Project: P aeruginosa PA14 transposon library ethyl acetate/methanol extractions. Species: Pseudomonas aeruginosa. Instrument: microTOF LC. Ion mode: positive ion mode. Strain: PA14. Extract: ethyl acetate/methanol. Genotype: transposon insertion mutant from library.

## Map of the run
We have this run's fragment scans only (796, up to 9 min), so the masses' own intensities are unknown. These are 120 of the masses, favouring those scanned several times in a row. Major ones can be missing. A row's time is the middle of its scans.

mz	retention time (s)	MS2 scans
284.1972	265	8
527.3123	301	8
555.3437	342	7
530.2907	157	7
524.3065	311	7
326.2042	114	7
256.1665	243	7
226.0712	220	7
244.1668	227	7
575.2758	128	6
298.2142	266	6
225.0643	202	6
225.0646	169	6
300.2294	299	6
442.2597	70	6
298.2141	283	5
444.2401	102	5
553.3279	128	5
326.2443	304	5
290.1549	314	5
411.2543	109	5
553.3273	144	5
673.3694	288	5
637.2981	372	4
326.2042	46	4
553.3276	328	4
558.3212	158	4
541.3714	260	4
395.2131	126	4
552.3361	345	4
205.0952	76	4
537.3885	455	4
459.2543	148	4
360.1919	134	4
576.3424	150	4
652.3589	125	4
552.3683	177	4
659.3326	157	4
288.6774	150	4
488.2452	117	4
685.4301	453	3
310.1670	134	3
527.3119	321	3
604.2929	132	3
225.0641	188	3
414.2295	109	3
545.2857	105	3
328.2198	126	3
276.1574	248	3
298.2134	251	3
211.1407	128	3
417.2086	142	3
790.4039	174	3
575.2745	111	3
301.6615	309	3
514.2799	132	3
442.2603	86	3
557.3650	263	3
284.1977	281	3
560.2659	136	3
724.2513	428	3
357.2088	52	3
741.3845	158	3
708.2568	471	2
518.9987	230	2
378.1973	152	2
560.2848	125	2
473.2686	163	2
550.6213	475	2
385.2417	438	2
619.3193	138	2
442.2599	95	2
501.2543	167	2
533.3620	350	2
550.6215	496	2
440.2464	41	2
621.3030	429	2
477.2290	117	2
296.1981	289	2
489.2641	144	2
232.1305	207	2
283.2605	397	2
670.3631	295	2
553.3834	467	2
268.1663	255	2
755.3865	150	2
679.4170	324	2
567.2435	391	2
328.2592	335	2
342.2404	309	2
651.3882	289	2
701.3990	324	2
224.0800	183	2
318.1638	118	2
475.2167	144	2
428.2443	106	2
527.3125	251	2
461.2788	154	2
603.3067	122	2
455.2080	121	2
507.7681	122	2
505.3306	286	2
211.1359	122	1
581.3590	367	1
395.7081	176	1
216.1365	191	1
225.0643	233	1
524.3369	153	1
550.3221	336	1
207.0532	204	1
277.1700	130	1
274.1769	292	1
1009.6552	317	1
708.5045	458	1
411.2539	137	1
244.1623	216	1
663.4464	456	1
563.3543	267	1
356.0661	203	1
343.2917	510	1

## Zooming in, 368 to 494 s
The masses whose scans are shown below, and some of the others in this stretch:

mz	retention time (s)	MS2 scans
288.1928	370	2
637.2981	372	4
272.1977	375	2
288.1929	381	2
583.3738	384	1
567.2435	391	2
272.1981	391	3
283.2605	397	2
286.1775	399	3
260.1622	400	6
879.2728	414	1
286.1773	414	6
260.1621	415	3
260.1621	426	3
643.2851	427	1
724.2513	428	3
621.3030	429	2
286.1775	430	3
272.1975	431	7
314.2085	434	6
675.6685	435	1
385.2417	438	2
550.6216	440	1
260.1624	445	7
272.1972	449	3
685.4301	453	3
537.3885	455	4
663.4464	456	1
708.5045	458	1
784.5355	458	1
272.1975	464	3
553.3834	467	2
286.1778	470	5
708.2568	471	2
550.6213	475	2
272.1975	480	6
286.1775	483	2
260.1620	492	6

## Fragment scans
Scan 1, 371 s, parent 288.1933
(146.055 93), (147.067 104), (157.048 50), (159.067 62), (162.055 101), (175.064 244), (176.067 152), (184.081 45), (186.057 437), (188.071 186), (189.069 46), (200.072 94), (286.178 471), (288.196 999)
The ion is C18H26NO2+.

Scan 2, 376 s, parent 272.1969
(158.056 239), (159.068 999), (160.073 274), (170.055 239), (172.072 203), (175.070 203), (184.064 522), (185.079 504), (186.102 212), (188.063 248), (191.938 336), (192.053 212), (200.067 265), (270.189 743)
Probably not a sample metabolite as such: magnesium adduct ion, MgC13H27N3Na+. This scan alone may not settle the call.

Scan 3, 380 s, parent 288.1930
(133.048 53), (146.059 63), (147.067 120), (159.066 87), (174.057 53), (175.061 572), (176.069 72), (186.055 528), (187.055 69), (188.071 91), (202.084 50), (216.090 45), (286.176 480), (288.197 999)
The ion is C18H26NO2+.

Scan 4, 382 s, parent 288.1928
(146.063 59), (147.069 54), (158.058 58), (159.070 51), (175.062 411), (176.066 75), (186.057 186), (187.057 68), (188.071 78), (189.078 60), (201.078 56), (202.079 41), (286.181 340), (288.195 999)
The ion is C18H26NO2+.

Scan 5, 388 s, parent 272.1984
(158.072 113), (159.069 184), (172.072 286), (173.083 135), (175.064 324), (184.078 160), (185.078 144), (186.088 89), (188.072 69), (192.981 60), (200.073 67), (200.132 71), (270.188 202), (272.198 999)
C18H26NO+; most likely C18H25NO as [M+H]+. No structure assigned.

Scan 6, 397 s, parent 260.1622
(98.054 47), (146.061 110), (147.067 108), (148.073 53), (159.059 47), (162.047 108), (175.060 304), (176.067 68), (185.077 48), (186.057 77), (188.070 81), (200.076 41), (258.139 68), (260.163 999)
Ion formula probably C16H22NO2+.

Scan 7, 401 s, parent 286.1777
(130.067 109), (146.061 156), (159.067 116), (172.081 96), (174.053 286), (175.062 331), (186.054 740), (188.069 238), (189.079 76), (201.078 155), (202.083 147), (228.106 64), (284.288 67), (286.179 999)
C18H24NO2+; most likely C18H23NO2 as [M+H]+. No structure assigned.
Fragment ions: 130.067 C9H8N+; 146.061 C9H8NO+; 174.053 C10H8NO2+; 186.054 C11H8NO2+; 188.069 C11H10NO2+ loss of C7H14; 286.179 C18H24NO2+ precursor
Candidates for C18H23NO2 [M+H]+, with the chance of each: 1-hydroxy-2-(non-1-en-1-yl)quinolin-4-one, CCCCCCCC=Cc1cc(=O)c2ccccc2n1O, p=0.19; 1-hydroxy-2-[(E)-non-2-enyl]quinolin-4-one, CCCCCCC=CCc1cc(=O)c2ccccc2n1O, p=0.04; something else, p=0.77

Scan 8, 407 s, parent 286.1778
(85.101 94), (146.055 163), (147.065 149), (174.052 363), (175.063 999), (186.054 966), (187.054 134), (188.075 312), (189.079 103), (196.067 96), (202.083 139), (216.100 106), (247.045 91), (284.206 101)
C18H24NO2+; most likely C18H23NO2 as [M+H]+. No structure assigned.
Fragment ions: 85.101 C6H13+; 186.054 C11H8NO2+; 216.100 C13H14NO2+ loss of C5H10
Candidates for C18H23NO2 [M+H]+, with the chance of each: 1-hydroxy-2-(non-1-en-1-yl)quinolin-4-one, CCCCCCCC=Cc1cc(=O)c2ccccc2n1O, p=0.18; 1-hydroxy-2-[(E)-non-2-enyl]quinolin-4-one, CCCCCCC=CCc1cc(=O)c2ccccc2n1O, p=0.04; something else, p=0.78

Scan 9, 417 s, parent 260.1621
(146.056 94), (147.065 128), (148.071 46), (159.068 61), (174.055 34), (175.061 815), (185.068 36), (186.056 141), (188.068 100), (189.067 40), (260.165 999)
C16H22NO2+; most likely C16H21NO2 as [M+H]+. No structure assigned.
Fragment ions: 174.055 C10H8NO2+ loss of C6H14; 260.165 C16H22NO2+ precursor
Candidates for C16H21NO2 [M+H]+, with the chance of each: 2-heptyl-3-hydroxy-4(1H)-Quinolone, CCCCCCCc1nc2ccccc2c(O)c1O, p=0.18; something else, p=0.82

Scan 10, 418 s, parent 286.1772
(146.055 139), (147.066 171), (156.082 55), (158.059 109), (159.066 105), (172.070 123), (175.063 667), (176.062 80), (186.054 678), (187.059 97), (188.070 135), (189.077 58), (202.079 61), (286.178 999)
C18H24NO2+; most likely C18H23NO2 as [M+H]+. No structure assigned.
Fragment ions: 156.082 C11H10N+; 158.059 C10H8NO+; 186.054 C11H8NO2+; 188.070 C11H10NO2+ loss of C7H14; 286.178 C18H24NO2+ precursor
Candidates for C18H23NO2 [M+H]+, with the chance of each: 1-hydroxy-2-(non-1-en-1-yl)quinolin-4-one, CCCCCCCC=Cc1cc(=O)c2ccccc2n1O, p=0.19; 1-hydroxy-2-[(E)-non-2-enyl]quinolin-4-one, CCCCCCC=CCc1cc(=O)c2ccccc2n1O, p=0.04; something else, p=0.77

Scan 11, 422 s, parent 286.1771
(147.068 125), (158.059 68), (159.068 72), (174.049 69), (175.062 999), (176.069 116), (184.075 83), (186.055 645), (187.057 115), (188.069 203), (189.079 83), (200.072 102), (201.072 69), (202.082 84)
C18H24NO2+; most likely C18H23NO2 as [M+H]+. No structure assigned.
Fragment ions: 158.059 C10H8NO+; 176.069 C10H10NO2+; 184.075 C12H10NO+; 186.055 C11H8NO2+; 188.069 C11H10NO2+ loss of C7H14; 200.072 C12H10NO2+ loss of C6H14
Candidates for C18H23NO2 [M+H]+, with the chance of each: 1-hydroxy-2-(non-1-en-1-yl)quinolin-4-one, CCCCCCCC=Cc1cc(=O)c2ccccc2n1O, p=0.19; 1-hydroxy-2-[(E)-non-2-enyl]quinolin-4-one, CCCCCCC=CCc1cc(=O)c2ccccc2n1O, p=0.04; something else, p=0.77

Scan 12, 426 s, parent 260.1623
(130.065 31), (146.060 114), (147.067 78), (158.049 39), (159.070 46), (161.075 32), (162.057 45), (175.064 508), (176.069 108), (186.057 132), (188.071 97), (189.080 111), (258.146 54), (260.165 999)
C16H22NO2+; most likely C16H21NO2 as [M+H]+. No structure assigned.
Fragment ions: 130.065 C9H8N+; 146.060 C9H8NO+; 188.071 C11H10NO2+ loss of C5H12; 260.165 C16H22NO2+ precursor
Candidates for C16H21NO2 [M+H]+, with the chance of each: 2-heptyl-3-hydroxy-4(1H)-Quinolone, CCCCCCCc1nc2ccccc2c(O)c1O, p=0.18; something else, p=0.82

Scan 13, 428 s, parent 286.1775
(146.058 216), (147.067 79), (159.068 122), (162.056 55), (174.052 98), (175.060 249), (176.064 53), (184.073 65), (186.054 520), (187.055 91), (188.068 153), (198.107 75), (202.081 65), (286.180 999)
C18H24NO2+; most likely C18H23NO2 as [M+H]+. No structure assigned.
Fragment ions: 146.058 C9H8NO+; 162.056 C9H8NO2+; 186.054 C11H8NO2+; 286.180 C18H24NO2+ precursor
Candidates for C18H23NO2 [M+H]+, with the chance of each: 1-hydroxy-2-(non-1-en-1-yl)quinolin-4-one, CCCCCCCC=Cc1cc(=O)c2ccccc2n1O, p=0.19; 1-hydroxy-2-[(E)-non-2-enyl]quinolin-4-one, CCCCCCC=CCc1cc(=O)c2ccccc2n1O, p=0.04; something else, p=0.77

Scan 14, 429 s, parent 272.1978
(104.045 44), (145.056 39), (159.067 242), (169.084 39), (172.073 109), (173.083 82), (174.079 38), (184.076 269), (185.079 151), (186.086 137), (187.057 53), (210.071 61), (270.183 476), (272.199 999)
Probably not a sample metabolite as such: magnesium adduct ion, MgC13H27N3Na+. This scan alone may not settle the call.

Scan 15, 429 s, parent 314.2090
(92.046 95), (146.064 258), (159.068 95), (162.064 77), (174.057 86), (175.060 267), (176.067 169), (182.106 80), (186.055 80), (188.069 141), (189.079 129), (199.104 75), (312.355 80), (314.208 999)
Ion formula probably C20H28NO2+.

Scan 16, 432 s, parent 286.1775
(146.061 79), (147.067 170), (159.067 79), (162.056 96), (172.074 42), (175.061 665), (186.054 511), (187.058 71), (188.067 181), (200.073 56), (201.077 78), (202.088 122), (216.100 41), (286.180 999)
C18H24NO2+; most likely C18H23NO2 as [M+H]+. No structure assigned.
Fragment ions: 146.061 C9H8NO+; 162.056 C9H8NO2+; 172.074 C11H10NO+; 186.054 C11H8NO2+; 200.073 C12H10NO2+ loss of C6H14; 202.088 C12H12NO2+ loss of C6H12; 216.100 C13H14NO2+ loss of C5H10; 286.180 C18H24NO2+ precursor
Candidates for C18H23NO2 [M+H]+, with the chance of each: 1-hydroxy-2-(non-1-en-1-yl)quinolin-4-one, CCCCCCCC=Cc1cc(=O)c2ccccc2n1O, p=0.19; 1-hydroxy-2-[(E)-non-2-enyl]quinolin-4-one, CCCCCCC=CCc1cc(=O)c2ccccc2n1O, p=0.04; something else, p=0.77

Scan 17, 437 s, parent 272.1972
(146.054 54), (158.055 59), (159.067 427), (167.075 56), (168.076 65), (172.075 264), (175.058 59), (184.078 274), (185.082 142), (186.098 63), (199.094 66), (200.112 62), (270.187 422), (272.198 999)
Probably not a sample metabolite as such: magnesium adduct ion, MgC13H27N3Na+. This scan alone may not settle the call.

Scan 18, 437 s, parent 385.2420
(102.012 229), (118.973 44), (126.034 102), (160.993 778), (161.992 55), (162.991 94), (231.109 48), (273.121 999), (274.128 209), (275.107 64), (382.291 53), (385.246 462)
C19H37N4S2+; most likely C19H36N4S2 as [M+H]+. No structure assigned.
Fragment ions: 118.973 C2H3N2S2+; 273.121 C11H21N4S2+; 385.246 C19H37N4S2+ precursor
Candidates for C19H36N4S2 [M+H]+, with the chance of each: 4,6-bis(octylsulfanyl)-1,3,5-triazin-2-amine, CCCCCCCCSc1nc(N)nc(SCCCCCCCC)n1, p=0.23; 6-(dioctylamino)-1H-1,3,5-triazine-2,4-dithione, CCCCCCCCN(CCCCCCCC)c1nc(=S)[nH]c(=S)[nH]1, p=0.09; CCCCC(CC)CSc1nc(N)nc(SCC(CC)CCCC)n1 (in silico), p=0.07; 6-[bis(2-ethylhexyl)amino]-1H-1,3,5-triazine-2,4-dithione, CCCCC(CC)CN(CC(CC)CCCC)c1nc(=S)[nH]c(=S)[nH]1, p=0.03; something else, p=0.58

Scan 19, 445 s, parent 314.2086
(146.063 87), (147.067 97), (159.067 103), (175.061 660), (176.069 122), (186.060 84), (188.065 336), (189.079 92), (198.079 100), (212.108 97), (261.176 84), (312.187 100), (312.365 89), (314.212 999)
Probably not a sample metabolite as such: magnesium adduct ion, MgC16H33NOCl+.

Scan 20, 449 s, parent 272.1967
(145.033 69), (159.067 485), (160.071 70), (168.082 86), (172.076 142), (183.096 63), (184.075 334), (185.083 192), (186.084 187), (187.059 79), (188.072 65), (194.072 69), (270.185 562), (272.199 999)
Probably not a sample metabolite as such: magnesium adduct ion, MgC13H27N3Na+. This scan alone may not settle the call.

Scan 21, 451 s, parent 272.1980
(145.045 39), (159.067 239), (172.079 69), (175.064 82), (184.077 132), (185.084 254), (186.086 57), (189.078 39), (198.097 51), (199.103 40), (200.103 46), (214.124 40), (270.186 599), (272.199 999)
Probably not a sample metabolite as such: magnesium adduct ion, MgC13H27N3Na+. This scan alone may not settle the call.

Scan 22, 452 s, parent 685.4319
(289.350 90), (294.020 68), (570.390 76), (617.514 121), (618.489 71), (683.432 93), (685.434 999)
Ion formula probably C42H63NaO4P+. This ion alone may not settle the call.

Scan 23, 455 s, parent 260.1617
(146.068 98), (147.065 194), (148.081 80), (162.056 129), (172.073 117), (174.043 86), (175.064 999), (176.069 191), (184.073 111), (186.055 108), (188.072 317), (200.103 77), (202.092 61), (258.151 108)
C16H22NO2+; most likely C16H21NO2 as [M+H]+. No structure assigned.
Fragment ions: 162.056 C9H8NO2+ loss of C7H14; 188.072 C11H10NO2+ loss of C5H12
Candidates for C16H21NO2 [M+H]+, with the chance of each: 2-heptyl-3-hydroxy-4(1H)-Quinolone, CCCCCCCc1nc2ccccc2c(O)c1O, p=0.17; something else, p=0.83

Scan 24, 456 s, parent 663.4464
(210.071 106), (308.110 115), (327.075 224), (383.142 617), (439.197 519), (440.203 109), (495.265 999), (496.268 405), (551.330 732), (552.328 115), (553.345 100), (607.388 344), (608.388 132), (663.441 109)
[M+H]+ of C42H63O4P, probably Tris(2,4-di-tert-butylphenyl)phosphate, CC(C)(C)c1ccc(OP(=O)(Oc2ccc(C(C)(C)C)cc2C(C)(C)C)Oc2ccc(C(C)(C)C)cc2C(C)(C)C)c(C(C)(C)C)c1. Likely class: Organic phosphoric acids and derivatives.
Fragment ions: 327.075 C18H16O4P+; 383.142 C22H24O4P+; 495.265 C30H40O4P+; 551.330 C34H48O4P+; 553.345 C34H50O4P+; 607.388 C38H56O4P+ loss of C4H8
Candidates for C42H63O4P [M+H]+, with the chance of each: Tris(2,4-di-tert-butylphenyl)phosphate, CC(C)(C)c1ccc(OP(=O)(Oc2ccc(C(C)(C)C)cc2C(C)(C)C)Oc2ccc(C(C)(C)C)cc2C(C)(C)C)c(C(C)(C)C)c1, p=0.81; something else, p=0.19

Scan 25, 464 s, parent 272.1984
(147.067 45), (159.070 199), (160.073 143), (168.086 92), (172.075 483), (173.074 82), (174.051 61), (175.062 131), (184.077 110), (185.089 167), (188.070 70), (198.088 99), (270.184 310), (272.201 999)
C18H26NO+; most likely C18H25NO as [M+H]+. No structure assigned.

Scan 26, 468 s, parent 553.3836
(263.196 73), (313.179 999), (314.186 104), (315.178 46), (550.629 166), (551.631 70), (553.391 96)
Ion formula probably C30H58NaO5S+.
Fragment ions: 263.196 C15H28NaO2+; 313.179 C15H30NaO3S+; 553.391 C30H58NaO5S+ precursor
Candidates for C30H58O5S [M+Na]+, with the chance of each: Didodecyl 3,3'-sulphinylbispropionate, CCCCCCCCCCCCOC(=O)CC[S+]([O-])CCC(=O)OCCCCCCCCCCCC, p=0.37; something else, p=0.63

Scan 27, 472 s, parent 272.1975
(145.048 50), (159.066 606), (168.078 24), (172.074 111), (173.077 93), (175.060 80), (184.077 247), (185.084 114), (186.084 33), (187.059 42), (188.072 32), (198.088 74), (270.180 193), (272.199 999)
Probably not a sample metabolite as such: magnesium adduct ion, MgC13H27N3Na+. This scan alone may not settle the call.

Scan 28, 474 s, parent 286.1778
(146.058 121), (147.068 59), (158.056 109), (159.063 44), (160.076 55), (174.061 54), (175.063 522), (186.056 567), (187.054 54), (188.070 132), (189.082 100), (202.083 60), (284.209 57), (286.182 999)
C18H24NO2+; most likely C18H23NO2 as [M+H]+. No structure assigned.
Fragment ions: 160.076 C10H10NO+; 186.056 C11H8NO2+; 188.070 C11H10NO2+ loss of C7H14; 286.182 C18H24NO2+ precursor
Candidates for C18H23NO2 [M+H]+, with the chance of each: 1-hydroxy-2-(non-1-en-1-yl)quinolin-4-one, CCCCCCCC=Cc1cc(=O)c2ccccc2n1O, p=0.14; 1-hydroxy-2-[(E)-non-2-enyl]quinolin-4-one, CCCCCCC=CCc1cc(=O)c2ccccc2n1O, p=0.06; something else, p=0.80

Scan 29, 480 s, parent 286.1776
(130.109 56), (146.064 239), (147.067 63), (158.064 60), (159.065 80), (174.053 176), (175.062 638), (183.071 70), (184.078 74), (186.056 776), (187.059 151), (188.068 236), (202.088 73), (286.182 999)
Ion formula probably C18H24NO2+.
Fragment ions: 186.056 C11H8NO2+; 202.088 C12H12NO2+ loss of C6H12; 286.182 C18H24NO2+ precursor
Candidates for C18H23NO2 [M+H]+, with the chance of each: 1-hydroxy-2-(non-1-en-1-yl)quinolin-4-one, CCCCCCCC=Cc1cc(=O)c2ccccc2n1O, p=0.14; 1-hydroxy-2-[(E)-non-2-enyl]quinolin-4-one, CCCCCCC=CCc1cc(=O)c2ccccc2n1O, p=0.09; something else, p=0.77

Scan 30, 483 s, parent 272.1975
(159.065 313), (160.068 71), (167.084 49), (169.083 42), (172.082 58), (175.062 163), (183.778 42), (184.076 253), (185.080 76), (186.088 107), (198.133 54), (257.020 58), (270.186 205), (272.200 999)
Probably not a sample metabolite as such: magnesium adduct ion, MgC13H27N3Na+. This scan alone may not settle the call.

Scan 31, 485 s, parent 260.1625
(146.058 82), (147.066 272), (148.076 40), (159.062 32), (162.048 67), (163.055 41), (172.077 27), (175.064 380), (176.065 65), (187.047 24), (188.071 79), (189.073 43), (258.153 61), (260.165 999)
C16H22NO2+; most likely C16H21NO2 as [M+H]+. No structure assigned.

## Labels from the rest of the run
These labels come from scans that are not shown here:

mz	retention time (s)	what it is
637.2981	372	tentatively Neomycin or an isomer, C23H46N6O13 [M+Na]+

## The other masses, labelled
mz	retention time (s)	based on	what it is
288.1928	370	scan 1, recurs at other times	probably C18H26NO2+ (perhaps background, or a peak's tail)
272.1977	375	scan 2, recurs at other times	probably a magnesium adduct ion (perhaps background, or a peak's tail)
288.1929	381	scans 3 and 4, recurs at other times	probably C18H26NO2+ (perhaps background, or a peak's tail)
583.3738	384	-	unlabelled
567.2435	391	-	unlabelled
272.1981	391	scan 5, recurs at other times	probably C18H25NO [M+H]+ (perhaps background, or a peak's tail)
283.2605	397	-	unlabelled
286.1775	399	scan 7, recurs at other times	probably C18H23NO2 [M+H]+ (perhaps background, or a peak's tail)
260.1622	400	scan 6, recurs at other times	tentatively C16H22NO2+ (perhaps background, or a peak's tail)
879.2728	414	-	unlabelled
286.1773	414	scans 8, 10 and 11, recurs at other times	probably C18H23NO2 [M+H]+ (perhaps background, or a peak's tail)
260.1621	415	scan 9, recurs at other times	probably C16H21NO2 [M+H]+ (perhaps background, or a peak's tail)
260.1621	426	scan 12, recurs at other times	probably C16H21NO2 [M+H]+ (perhaps background, or a peak's tail)
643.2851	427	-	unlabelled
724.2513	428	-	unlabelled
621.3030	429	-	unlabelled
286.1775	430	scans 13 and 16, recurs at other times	probably C18H23NO2 [M+H]+ (perhaps background, or a peak's tail)
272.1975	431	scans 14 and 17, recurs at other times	probably a magnesium adduct ion (perhaps background, or a peak's tail)
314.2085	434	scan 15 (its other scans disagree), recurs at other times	tentatively C20H28NO2+ (perhaps background, or a peak's tail)
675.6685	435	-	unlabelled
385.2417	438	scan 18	probably C19H36N4S2 [M+H]+
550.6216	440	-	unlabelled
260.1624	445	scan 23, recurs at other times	probably C16H21NO2 [M+H]+ (perhaps background, or a peak's tail)
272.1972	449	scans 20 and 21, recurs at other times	probably a magnesium adduct ion (perhaps background, or a peak's tail)
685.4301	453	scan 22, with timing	probably [M+Na]+ of the molecule that gives 663.4464 (likely Tris(2,4-di-tert-butylphenyl)phosphate), usually a lab contaminant
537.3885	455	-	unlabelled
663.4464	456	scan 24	likely Tris(2,4-di-tert-butylphenyl)phosphate, C42H63O4P [M+H]+, usually a lab contaminant
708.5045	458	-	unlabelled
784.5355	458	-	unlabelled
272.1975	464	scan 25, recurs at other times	probably C18H25NO [M+H]+ (perhaps background, or a peak's tail)
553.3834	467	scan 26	tentatively C30H58NaO5S+
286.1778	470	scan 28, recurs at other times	probably C18H23NO2 [M+H]+ (perhaps background, or a peak's tail)
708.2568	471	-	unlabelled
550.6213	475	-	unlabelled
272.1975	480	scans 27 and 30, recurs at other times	probably a magnesium adduct ion (perhaps background, or a peak's tail)
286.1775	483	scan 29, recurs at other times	tentatively C18H24NO2+ (perhaps background, or a peak's tail)
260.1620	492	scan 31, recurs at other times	probably C16H21NO2 [M+H]+ (perhaps background, or a peak's tail)

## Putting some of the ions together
- At 456 s, 2 masses probably come from one molecule, likely Tris(2,4-di-tert-butylphenyl)phosphate (C42H63O4P), usually a lab contaminant: 663.4464 [M+H]+ and 685.4301 [M+Na]+.